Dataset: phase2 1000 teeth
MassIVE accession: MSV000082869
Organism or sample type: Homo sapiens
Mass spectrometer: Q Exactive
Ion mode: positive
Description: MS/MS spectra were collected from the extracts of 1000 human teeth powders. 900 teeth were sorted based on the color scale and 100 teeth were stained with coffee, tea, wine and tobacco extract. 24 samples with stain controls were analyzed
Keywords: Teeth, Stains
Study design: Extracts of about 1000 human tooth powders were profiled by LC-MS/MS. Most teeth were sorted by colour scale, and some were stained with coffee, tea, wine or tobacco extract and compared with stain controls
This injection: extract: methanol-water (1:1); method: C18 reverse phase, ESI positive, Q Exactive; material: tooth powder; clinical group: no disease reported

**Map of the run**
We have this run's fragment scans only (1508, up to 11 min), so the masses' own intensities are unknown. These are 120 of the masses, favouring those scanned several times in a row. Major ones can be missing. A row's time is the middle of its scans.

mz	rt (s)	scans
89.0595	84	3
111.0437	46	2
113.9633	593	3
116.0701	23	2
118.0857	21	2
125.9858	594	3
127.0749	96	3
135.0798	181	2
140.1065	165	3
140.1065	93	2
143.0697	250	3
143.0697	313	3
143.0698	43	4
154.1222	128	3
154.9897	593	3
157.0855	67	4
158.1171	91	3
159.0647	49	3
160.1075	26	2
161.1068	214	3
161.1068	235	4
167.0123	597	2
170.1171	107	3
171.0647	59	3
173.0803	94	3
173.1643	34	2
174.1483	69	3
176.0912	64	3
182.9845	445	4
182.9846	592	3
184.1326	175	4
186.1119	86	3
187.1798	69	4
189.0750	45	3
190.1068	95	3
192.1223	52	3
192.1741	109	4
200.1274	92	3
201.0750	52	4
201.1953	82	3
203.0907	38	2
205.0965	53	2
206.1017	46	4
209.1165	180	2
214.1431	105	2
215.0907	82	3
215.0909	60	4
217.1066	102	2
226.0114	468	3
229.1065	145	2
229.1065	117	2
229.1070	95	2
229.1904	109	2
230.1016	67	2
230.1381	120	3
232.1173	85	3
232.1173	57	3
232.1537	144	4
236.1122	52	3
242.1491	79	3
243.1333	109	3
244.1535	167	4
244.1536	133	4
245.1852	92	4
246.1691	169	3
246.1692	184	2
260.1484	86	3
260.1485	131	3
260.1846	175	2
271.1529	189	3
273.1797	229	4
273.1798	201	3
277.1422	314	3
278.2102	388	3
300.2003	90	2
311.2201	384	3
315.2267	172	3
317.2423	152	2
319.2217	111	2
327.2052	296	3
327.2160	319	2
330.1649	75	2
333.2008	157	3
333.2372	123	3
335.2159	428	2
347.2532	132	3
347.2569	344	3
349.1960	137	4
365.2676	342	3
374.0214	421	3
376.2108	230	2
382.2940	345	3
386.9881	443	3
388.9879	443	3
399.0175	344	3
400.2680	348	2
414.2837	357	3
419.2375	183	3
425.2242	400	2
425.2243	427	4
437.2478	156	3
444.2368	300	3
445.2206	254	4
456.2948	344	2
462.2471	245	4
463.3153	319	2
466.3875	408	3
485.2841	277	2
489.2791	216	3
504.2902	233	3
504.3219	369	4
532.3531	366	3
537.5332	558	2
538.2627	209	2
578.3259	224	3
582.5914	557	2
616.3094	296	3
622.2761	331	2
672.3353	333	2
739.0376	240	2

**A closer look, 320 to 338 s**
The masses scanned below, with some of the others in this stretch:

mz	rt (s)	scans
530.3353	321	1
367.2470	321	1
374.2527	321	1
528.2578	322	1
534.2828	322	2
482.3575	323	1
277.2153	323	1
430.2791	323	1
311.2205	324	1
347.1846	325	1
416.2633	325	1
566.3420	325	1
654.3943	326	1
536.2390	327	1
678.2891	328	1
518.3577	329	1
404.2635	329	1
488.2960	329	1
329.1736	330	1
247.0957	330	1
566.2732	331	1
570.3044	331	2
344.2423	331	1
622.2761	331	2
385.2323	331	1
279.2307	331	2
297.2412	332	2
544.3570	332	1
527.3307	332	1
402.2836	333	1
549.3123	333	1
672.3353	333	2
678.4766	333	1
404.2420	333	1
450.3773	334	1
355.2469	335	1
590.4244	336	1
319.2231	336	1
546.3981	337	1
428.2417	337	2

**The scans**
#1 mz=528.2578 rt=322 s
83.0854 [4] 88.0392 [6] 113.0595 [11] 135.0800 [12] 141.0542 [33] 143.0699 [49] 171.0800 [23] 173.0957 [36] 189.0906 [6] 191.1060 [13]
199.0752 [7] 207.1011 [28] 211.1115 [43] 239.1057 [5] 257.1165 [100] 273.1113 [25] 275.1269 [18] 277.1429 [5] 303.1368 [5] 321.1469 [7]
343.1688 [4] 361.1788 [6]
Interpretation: C29H38NO8+; most likely C29H34O8 as [M+NH4]+. No structure assigned. Class: Benzene and substituted derivatives.
Assigned peaks: m/z 83.0854 C6H11+; m/z 113.0595 C6H9O2+; m/z 135.0800 C9H11O+; m/z 141.0542 C7H9O3+; m/z 143.0699 C7H11O3+; m/z 171.0800 C12H11O+; m/z 173.0957 C12H13O+; m/z 189.0906 C12H13O2+; m/z 191.1060 C12H15O2+; m/z 199.0752 C13H11O2+; m/z 207.1011 C12H15O3+; m/z 211.1115 C15H15O+; m/z 239.1057 C16H15O2+; m/z 257.1165 C16H17O3+; m/z 273.1113 C16H17O4+; m/z 275.1269 C16H19O4+; m/z 277.1429 C16H21O4+; m/z 303.1368 C21H19O2+; m/z 321.1469 C21H21O3+; m/z 361.1788 C24H25O3+

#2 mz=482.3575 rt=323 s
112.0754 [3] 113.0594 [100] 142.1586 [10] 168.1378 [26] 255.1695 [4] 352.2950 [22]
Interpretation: Candidate ion formulas, none certain: C26H48N3O5+, score 0.60; C24H53NO6P+, score 0.12. The first would be C26H47N3O5 as [M+H]+. Under C26H48N3O5+: peaks explained: 352.2950 C20H38N3O2+, 168.1378 C10H18NO+, 142.1586 C9H20N+, 113.0594 C6H9O2+.

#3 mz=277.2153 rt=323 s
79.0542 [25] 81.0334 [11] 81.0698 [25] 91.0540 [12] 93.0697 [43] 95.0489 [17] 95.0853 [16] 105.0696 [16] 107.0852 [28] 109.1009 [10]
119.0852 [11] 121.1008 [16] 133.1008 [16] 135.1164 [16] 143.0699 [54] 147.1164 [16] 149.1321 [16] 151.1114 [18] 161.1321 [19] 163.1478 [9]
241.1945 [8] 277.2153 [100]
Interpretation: The ion is C18H29O2+.
Assigned peaks: m/z 79.0542 C6H7+; m/z 81.0334 C5H5O+; m/z 81.0698 C6H9+; m/z 91.0540 C7H7+; m/z 93.0697 C7H9+; m/z 95.0489 C6H7O+; m/z 95.0853 C7H11+; m/z 105.0696 C8H9+; m/z 107.0852 C8H11+; m/z 109.1009 C8H13+; m/z 119.0852 C9H11+; m/z 121.1008 C9H13+; m/z 133.1008 C10H13+; m/z 135.1164 C10H15+; m/z 147.1164 C11H15+; m/z 149.1321 C11H17+; m/z 151.1114 C10H15O+; m/z 161.1321 C12H17+; m/z 163.1478 C12H19+; m/z 241.1945 C18H25+; m/z 277.2153 C18H29O2+ precursor

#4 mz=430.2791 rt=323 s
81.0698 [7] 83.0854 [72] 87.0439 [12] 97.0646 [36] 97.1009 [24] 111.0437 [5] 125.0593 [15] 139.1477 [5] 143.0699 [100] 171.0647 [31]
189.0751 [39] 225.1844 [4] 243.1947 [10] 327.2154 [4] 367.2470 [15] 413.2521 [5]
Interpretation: Candidate ion formulas, none certain: C22H40NO7+, score 0.72. The first would be C22H36O7 as [M+NH4]+. Under C22H40NO7+: fragments: 413.2521 C22H37O7+, 367.2470 C21H35O5+, 243.1947 C14H27O3+, 225.1844 C14H25O2+, 189.0751 C8H13O5+, 171.0647 C8H11O4+, 143.0699 C7H11O3+, 139.1477 C10H19+, 125.0593 C7H9O2+, 111.0437 C6H7O2+, 97.1009 C7H13+, 97.0646 C6H9O+, 87.0439 C4H7O2+, 83.0854 C6H11+, 81.0698 C6H9+.

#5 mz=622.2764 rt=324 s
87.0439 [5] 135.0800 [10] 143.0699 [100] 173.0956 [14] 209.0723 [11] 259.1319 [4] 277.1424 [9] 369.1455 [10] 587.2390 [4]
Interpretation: C32H45ClNO9+; most likely C32H41ClO9 as [M+NH4]+. No structure assigned. Class: Benzene and substituted derivatives.
Assigned peaks: m/z 87.0439 C4H7O2+; m/z 135.0800 C9H11O+; m/z 143.0699 C7H11O3+; m/z 173.0956 C12H13O+; m/z 209.0723 C12H14ClO+; m/z 277.1424 C16H21O4+; m/z 369.1455 C19H26ClO5+
Ranked candidates for C32H41ClO9 [M+NH4]+: C=C(C)C(=O)OCC(O)COc1ccc(C(C)(C)c2ccc(OCC(CCl)OCC(O)COC(=O)C(=C)C)cc2)cc1 (in silico): 0.12; other: 0.88

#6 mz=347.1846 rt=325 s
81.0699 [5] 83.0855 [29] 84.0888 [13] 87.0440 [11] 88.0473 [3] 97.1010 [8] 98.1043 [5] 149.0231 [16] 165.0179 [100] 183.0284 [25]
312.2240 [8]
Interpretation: Ion formula probably C20H27O5+.
Assigned peaks: m/z 81.0699 C6H9+; m/z 83.0855 C6H11+; m/z 87.0440 C4H7O2+; m/z 97.1010 C7H13+; m/z 149.0231 C8H5O3+; m/z 165.0179 C8H5O4+; m/z 183.0284 C8H7O5+
Ranked candidates for C20H26O5 [M+H]+: dicyclohexyl 4-hydroxybenzene-1,2-dicarboxylate, O=C(OC1CCCCC1)c1ccc(O)cc1C(=O)OC1CCCCC1: 0.05; dicyclohexyl 3-hydroxybenzene-1,2-dicarboxylate, O=C(OC1CCCCC1)c1cccc(O)c1C(=O)OC1CCCCC1: 0.03; dicyclohexyl 4-hydroxybenzene-1,3-dicarboxylate, O=C(OC1CCCCC1)c1ccc(O)c(C(=O)OC2CCCCC2)c1: 0.03; other: 0.89

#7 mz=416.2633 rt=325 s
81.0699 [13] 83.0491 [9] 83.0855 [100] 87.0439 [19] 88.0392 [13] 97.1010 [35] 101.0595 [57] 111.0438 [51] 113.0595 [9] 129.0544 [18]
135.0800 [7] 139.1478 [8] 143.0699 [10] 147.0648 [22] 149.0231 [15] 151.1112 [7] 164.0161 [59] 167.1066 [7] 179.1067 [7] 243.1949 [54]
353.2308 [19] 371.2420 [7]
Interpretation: Low-mass fragments fit 167.1066 C10H15O2+, 151.1112 C10H15O+, 147.0648 C6H11O4+, 143.0699 C7H11O3+, 139.1478 C10H19+, 135.0800 C9H11O+, 129.0544 C6H9O3+, 113.0595 C6H9O2+, 111.0438 C6H7O2+, 101.0595 C5H9O2+, 97.1010 C7H13+, 88.0392 C3H6NO2+, 87.0439 C4H7O2+, 83.0855 C6H11+, 83.0491 C5H7O+, 81.0699 C6H9+.

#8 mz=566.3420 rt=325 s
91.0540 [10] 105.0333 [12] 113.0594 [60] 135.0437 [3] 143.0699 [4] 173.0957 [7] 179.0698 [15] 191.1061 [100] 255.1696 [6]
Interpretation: Low-mass fragments fit 113.0594 C6H9O2+, 91.0540 C7H7+. Candidate ion formulas, none certain: C29H48N3O8+, score 0.49.

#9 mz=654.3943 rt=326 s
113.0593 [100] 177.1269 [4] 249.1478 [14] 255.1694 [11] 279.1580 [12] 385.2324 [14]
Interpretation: Ion formula probably C33H56N3O10+. Class: Carboxylic acids and derivatives.
Assigned peaks: m/z 113.0593 C6H9O2+; m/z 177.1269 C12H17O+; m/z 249.1478 C15H21O3+; m/z 255.1694 C13H23N2O3+; m/z 279.1580 C16H23O4+; m/z 385.2324 C19H33N2O6+

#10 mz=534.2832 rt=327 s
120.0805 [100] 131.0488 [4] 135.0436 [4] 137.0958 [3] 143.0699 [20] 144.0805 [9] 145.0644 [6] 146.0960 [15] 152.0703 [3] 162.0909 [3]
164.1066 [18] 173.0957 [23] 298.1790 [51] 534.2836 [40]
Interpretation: Precursor ion composition C32H40NO6+; no structure assigned.
Assigned peaks: m/z 120.0805 C8H10N+; m/z 131.0488 C9H7O+; m/z 143.0699 C7H11O3+; m/z 144.0805 C10H10N+; m/z 145.0644 C10H9O+; m/z 146.0960 C10H12N+; m/z 164.1066 C10H14NO+; m/z 173.0957 C12H13O+; m/z 298.1790 C19H24NO2+; m/z 534.2836 C32H40NO6+ precursor

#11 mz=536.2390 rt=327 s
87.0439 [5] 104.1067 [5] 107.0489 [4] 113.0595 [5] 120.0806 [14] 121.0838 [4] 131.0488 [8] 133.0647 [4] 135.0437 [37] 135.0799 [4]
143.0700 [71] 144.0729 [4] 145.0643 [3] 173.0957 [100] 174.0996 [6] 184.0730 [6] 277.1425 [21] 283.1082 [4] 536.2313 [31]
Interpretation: Low-mass fragments fit 143.0700 C7H11O3+, 120.0806 C8H10N+, 113.0595 C6H9O2+.

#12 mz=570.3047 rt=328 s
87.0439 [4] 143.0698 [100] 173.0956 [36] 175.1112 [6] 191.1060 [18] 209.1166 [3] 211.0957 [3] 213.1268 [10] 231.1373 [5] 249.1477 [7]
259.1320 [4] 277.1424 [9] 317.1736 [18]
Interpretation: C32H44NO8+; most likely C32H40O8 as [M+NH4]+. No structure assigned. Class: Benzene and substituted derivatives.
Assigned peaks: m/z 87.0439 C4H7O2+; m/z 143.0698 C7H11O3+; m/z 173.0956 C12H13O+; m/z 175.1112 C12H15O+; m/z 191.1060 C12H15O2+; m/z 213.1268 C15H17O+; m/z 231.1373 C15H19O2+; m/z 249.1477 C15H21O3+; m/z 259.1320 C16H19O3+; m/z 277.1424 C16H21O4+; m/z 317.1736 C19H25O4+

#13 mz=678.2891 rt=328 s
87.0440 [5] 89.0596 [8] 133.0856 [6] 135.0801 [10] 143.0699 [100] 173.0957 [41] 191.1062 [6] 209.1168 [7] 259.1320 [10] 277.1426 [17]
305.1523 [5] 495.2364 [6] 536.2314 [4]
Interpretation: Low-mass fragments fit 143.0699 C7H11O3+, 135.0801 C9H11O+, 133.0856 C6H13O3+, 89.0596 C4H9O2+, 87.0440 C4H7O2+. Candidate ion formulas, none certain: C37H44NO11+, score 0.31.

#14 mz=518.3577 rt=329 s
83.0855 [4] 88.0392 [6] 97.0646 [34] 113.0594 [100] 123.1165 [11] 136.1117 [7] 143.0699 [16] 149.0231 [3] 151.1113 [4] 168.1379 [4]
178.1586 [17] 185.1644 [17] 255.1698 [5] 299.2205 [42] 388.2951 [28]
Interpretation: Low-mass fragments fit 143.0699 C7H11O3+, 136.1117 C9H14N+, 123.1165 C9H15+, 113.0594 C6H9O2+, 97.0646 C6H9O+, 88.0392 C3H6NO2+. Candidate ion formulas, none certain: C29H48N3O5+, score 0.14.

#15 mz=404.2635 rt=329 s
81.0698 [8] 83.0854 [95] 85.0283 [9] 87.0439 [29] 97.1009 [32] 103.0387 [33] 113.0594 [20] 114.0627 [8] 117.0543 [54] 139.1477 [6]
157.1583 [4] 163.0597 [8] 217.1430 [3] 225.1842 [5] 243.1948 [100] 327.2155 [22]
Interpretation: Candidate ion formulas, none certain: C20H38NO7+, score 0.69. The first would be C20H34O7 as [M+NH4]+. Under C20H38NO7+: fragment formulas: 327.2155 C18H31O5+, 243.1948 C14H27O3+, 225.1842 C14H25O2+, 163.0597 C6H11O5+, 157.1583 C10H21O+, 139.1477 C10H19+, 117.0543 C5H9O3+, 113.0594 C6H9O2+, 103.0387 C4H7O3+, 97.1009 C7H13+, 87.0439 C4H7O2+, 85.0283 C4H5O2+, 83.0854 C6H11+, 81.0698 C6H9+.

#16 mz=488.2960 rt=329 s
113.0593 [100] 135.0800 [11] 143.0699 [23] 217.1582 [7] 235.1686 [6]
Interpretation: Low-mass fragments fit 143.0699 C7H11O3+, 135.0800 C9H11O+, 113.0593 C6H9O2+. Candidate ion formulas, none certain: C26H43NNaO6+, score 0.14.

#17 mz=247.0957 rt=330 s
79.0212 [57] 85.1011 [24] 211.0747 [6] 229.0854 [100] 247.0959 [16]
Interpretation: C14H15O4+; most likely C14H14O4 as [M+H]+. No structure assigned.
Assigned peaks: m/z 211.0747 C14H11O2+; m/z 229.0854 C14H13O3+; m/z 247.0959 C14H15O4+ precursor
Ranked candidates for C14H14O4 [M+H]+: Aegelinol, CC1(C)Oc2cc3oc(=O)ccc3cc2CC1O: 0.21; Marmesin, CC(C)(O)C1Cc2cc3ccc(=O)oc3cc2O1: 0.04; other: 0.75

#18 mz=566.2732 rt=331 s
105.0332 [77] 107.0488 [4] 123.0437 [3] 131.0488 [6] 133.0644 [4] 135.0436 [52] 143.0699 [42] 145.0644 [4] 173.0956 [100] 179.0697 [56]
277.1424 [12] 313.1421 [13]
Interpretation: Candidate ion formulas, none certain: C32H40NO8+, score 0.75. Under C32H40NO8+: assigned ions: 313.1421 C19H21O4+, 277.1424 C16H21O4+, 179.0697 C10H11O3+, 173.0956 C12H13O+, 143.0699 C7H11O3+, 135.0436 C8H7O2+, 131.0488 C9H7O+, 105.0332 C7H5O+.

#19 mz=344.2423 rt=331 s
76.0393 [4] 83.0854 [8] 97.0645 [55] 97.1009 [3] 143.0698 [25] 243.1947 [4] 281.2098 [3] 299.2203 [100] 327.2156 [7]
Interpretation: Ion formula probably C18H34NO5+.
Assigned peaks: m/z 83.0854 C6H11+; m/z 97.0645 C6H9O+; m/z 143.0698 C7H11O3+; m/z 299.2203 C17H31O4+; m/z 327.2156 C18H31O5+

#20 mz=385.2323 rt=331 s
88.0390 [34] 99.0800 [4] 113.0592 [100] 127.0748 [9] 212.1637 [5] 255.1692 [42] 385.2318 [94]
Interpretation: Tentatively C=C(C)C(=O)OCCOC(=O)NC1CC(C)(C)CC(C)(CNC(=O)OC)C1 or a related isomer (C19H32N2O6, [M+H]+). Class: Carboxylic acids and derivatives.
Assigned peaks: m/z 88.0390 C3H6NO2+; m/z 99.0800 C6H11O+; m/z 113.0592 C6H9O2+; m/z 127.0748 C7H11O2+; m/z 212.1637 C12H22NO2+; m/z 255.1692 C13H23N2O3+; m/z 385.2318 C19H33N2O6+ precursor
Ranked candidates for C19H32N2O6 [M+H]+: C=C(C)C(=O)OCCOC(=O)NC1CC(C)(C)CC(C)(CNC(=O)OC)C1: 0.41; C=C(C)C(=O)OCCOC(=O)NCC1(C)CC(NC(=O)OC)CC(C)(C)C1 (in silico): 0.08; other: 0.51

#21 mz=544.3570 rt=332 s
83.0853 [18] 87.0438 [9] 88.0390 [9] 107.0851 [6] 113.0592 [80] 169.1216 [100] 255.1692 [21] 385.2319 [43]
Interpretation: Ion formula probably C27H50N3O8+.
Assigned peaks: m/z 83.0853 C6H11+; m/z 87.0438 C4H7O2+; m/z 88.0390 C3H6NO2+; m/z 107.0851 C8H11+; m/z 113.0592 C6H9O2+; m/z 169.1216 C10H17O2+; m/z 255.1692 C13H23N2O3+; m/z 385.2319 C19H33N2O6+

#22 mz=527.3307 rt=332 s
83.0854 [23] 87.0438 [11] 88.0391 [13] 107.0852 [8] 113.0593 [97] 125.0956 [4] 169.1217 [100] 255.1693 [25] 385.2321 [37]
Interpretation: Ion formula probably C27H47N2O8+.
Assigned peaks: m/z 83.0854 C6H11+; m/z 87.0438 C4H7O2+; m/z 88.0391 C3H6NO2+; m/z 107.0852 C8H11+; m/z 113.0593 C6H9O2+; m/z 169.1217 C10H17O2+; m/z 255.1693 C13H23N2O3+; m/z 385.2321 C19H33N2O6+

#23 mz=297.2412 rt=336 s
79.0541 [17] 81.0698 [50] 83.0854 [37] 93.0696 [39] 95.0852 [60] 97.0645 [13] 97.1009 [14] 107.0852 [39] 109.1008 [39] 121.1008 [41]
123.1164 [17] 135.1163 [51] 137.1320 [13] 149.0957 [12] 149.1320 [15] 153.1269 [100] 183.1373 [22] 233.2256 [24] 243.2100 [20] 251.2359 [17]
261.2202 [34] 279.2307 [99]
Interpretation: C18H33O3+; most likely C18H32O3 as [M+H]+. No structure assigned.
Assigned peaks: m/z 79.0541 C6H7+; m/z 81.0698 C6H9+; m/z 83.0854 C6H11+; m/z 93.0696 C7H9+; m/z 95.0852 C7H11+; m/z 97.0645 C6H9O+; m/z 97.1009 C7H13+; m/z 107.0852 C8H11+; m/z 109.1008 C8H13+; m/z 121.1008 C9H13+; m/z 123.1164 C9H15+; m/z 135.1163 C10H15+; m/z 137.1320 C10H17+; m/z 149.0957 C10H13O+; m/z 149.1320 C11H17+; m/z 153.1269 C10H17O+; m/z 183.1373 C11H19O2+; m/z 233.2256 C17H29+; m/z 243.2100 C18H27+; m/z 251.2359 C17H31O+; m/z 261.2202 C18H29O+; m/z 279.2307 C18H31O2+

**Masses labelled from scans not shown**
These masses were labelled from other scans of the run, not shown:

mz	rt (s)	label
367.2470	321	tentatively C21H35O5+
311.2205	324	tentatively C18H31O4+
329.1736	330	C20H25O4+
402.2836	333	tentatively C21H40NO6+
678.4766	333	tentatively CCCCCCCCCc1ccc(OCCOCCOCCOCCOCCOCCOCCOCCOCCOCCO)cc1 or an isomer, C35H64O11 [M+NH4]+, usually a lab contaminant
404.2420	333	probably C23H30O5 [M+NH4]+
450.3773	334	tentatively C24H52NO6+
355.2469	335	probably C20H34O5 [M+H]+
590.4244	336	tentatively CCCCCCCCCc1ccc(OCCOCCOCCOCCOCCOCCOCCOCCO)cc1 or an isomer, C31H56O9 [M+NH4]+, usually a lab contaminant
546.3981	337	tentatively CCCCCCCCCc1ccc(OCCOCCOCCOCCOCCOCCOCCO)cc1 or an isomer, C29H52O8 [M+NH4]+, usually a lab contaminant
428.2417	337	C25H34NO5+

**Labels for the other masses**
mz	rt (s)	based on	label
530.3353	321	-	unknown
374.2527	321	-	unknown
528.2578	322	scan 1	probably C29H34O8 [M+NH4]+
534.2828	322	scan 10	C32H40NO6+
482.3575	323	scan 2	unknown
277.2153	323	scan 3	C18H29O2+
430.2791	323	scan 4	unknown
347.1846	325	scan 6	tentatively C20H27O5+
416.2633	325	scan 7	unknown
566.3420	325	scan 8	unknown
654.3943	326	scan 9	tentatively C33H56N3O10+
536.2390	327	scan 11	unknown
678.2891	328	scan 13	unknown
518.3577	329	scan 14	unknown
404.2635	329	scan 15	unknown
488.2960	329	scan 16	unknown
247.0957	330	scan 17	probably C14H14O4 [M+H]+
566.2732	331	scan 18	unknown
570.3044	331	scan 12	probably C32H40O8 [M+NH4]+
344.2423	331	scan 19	tentatively C18H34NO5+
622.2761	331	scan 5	probably C32H41ClO9 [M+NH4]+
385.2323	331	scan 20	tentatively C=C(C)C(=O)OCCOC(=O)NC1CC(C)(C)CC(C)(CNC(=O)OC)C1 or an isomer, C19H32N2O6 [M+H]+, usually a lab contaminant
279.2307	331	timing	probably [M+H-H2O]+ of the molecule that gives 297.2412 (C18H32O3)
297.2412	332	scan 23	probably C18H32O3 [M+H]+
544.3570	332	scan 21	tentatively C27H50N3O8+
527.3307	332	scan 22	tentatively C27H47N2O8+
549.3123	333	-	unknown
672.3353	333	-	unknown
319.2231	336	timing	probably [M+Na]+ of the molecule that gives 297.2412 (C18H32O3)

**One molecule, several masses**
- At 332 s, 3 masses probably come from one molecule, C18H32O3: 297.2412 [M+H]+, 319.2231 [M+Na]+ and 279.2307 [M+H-H2O]+.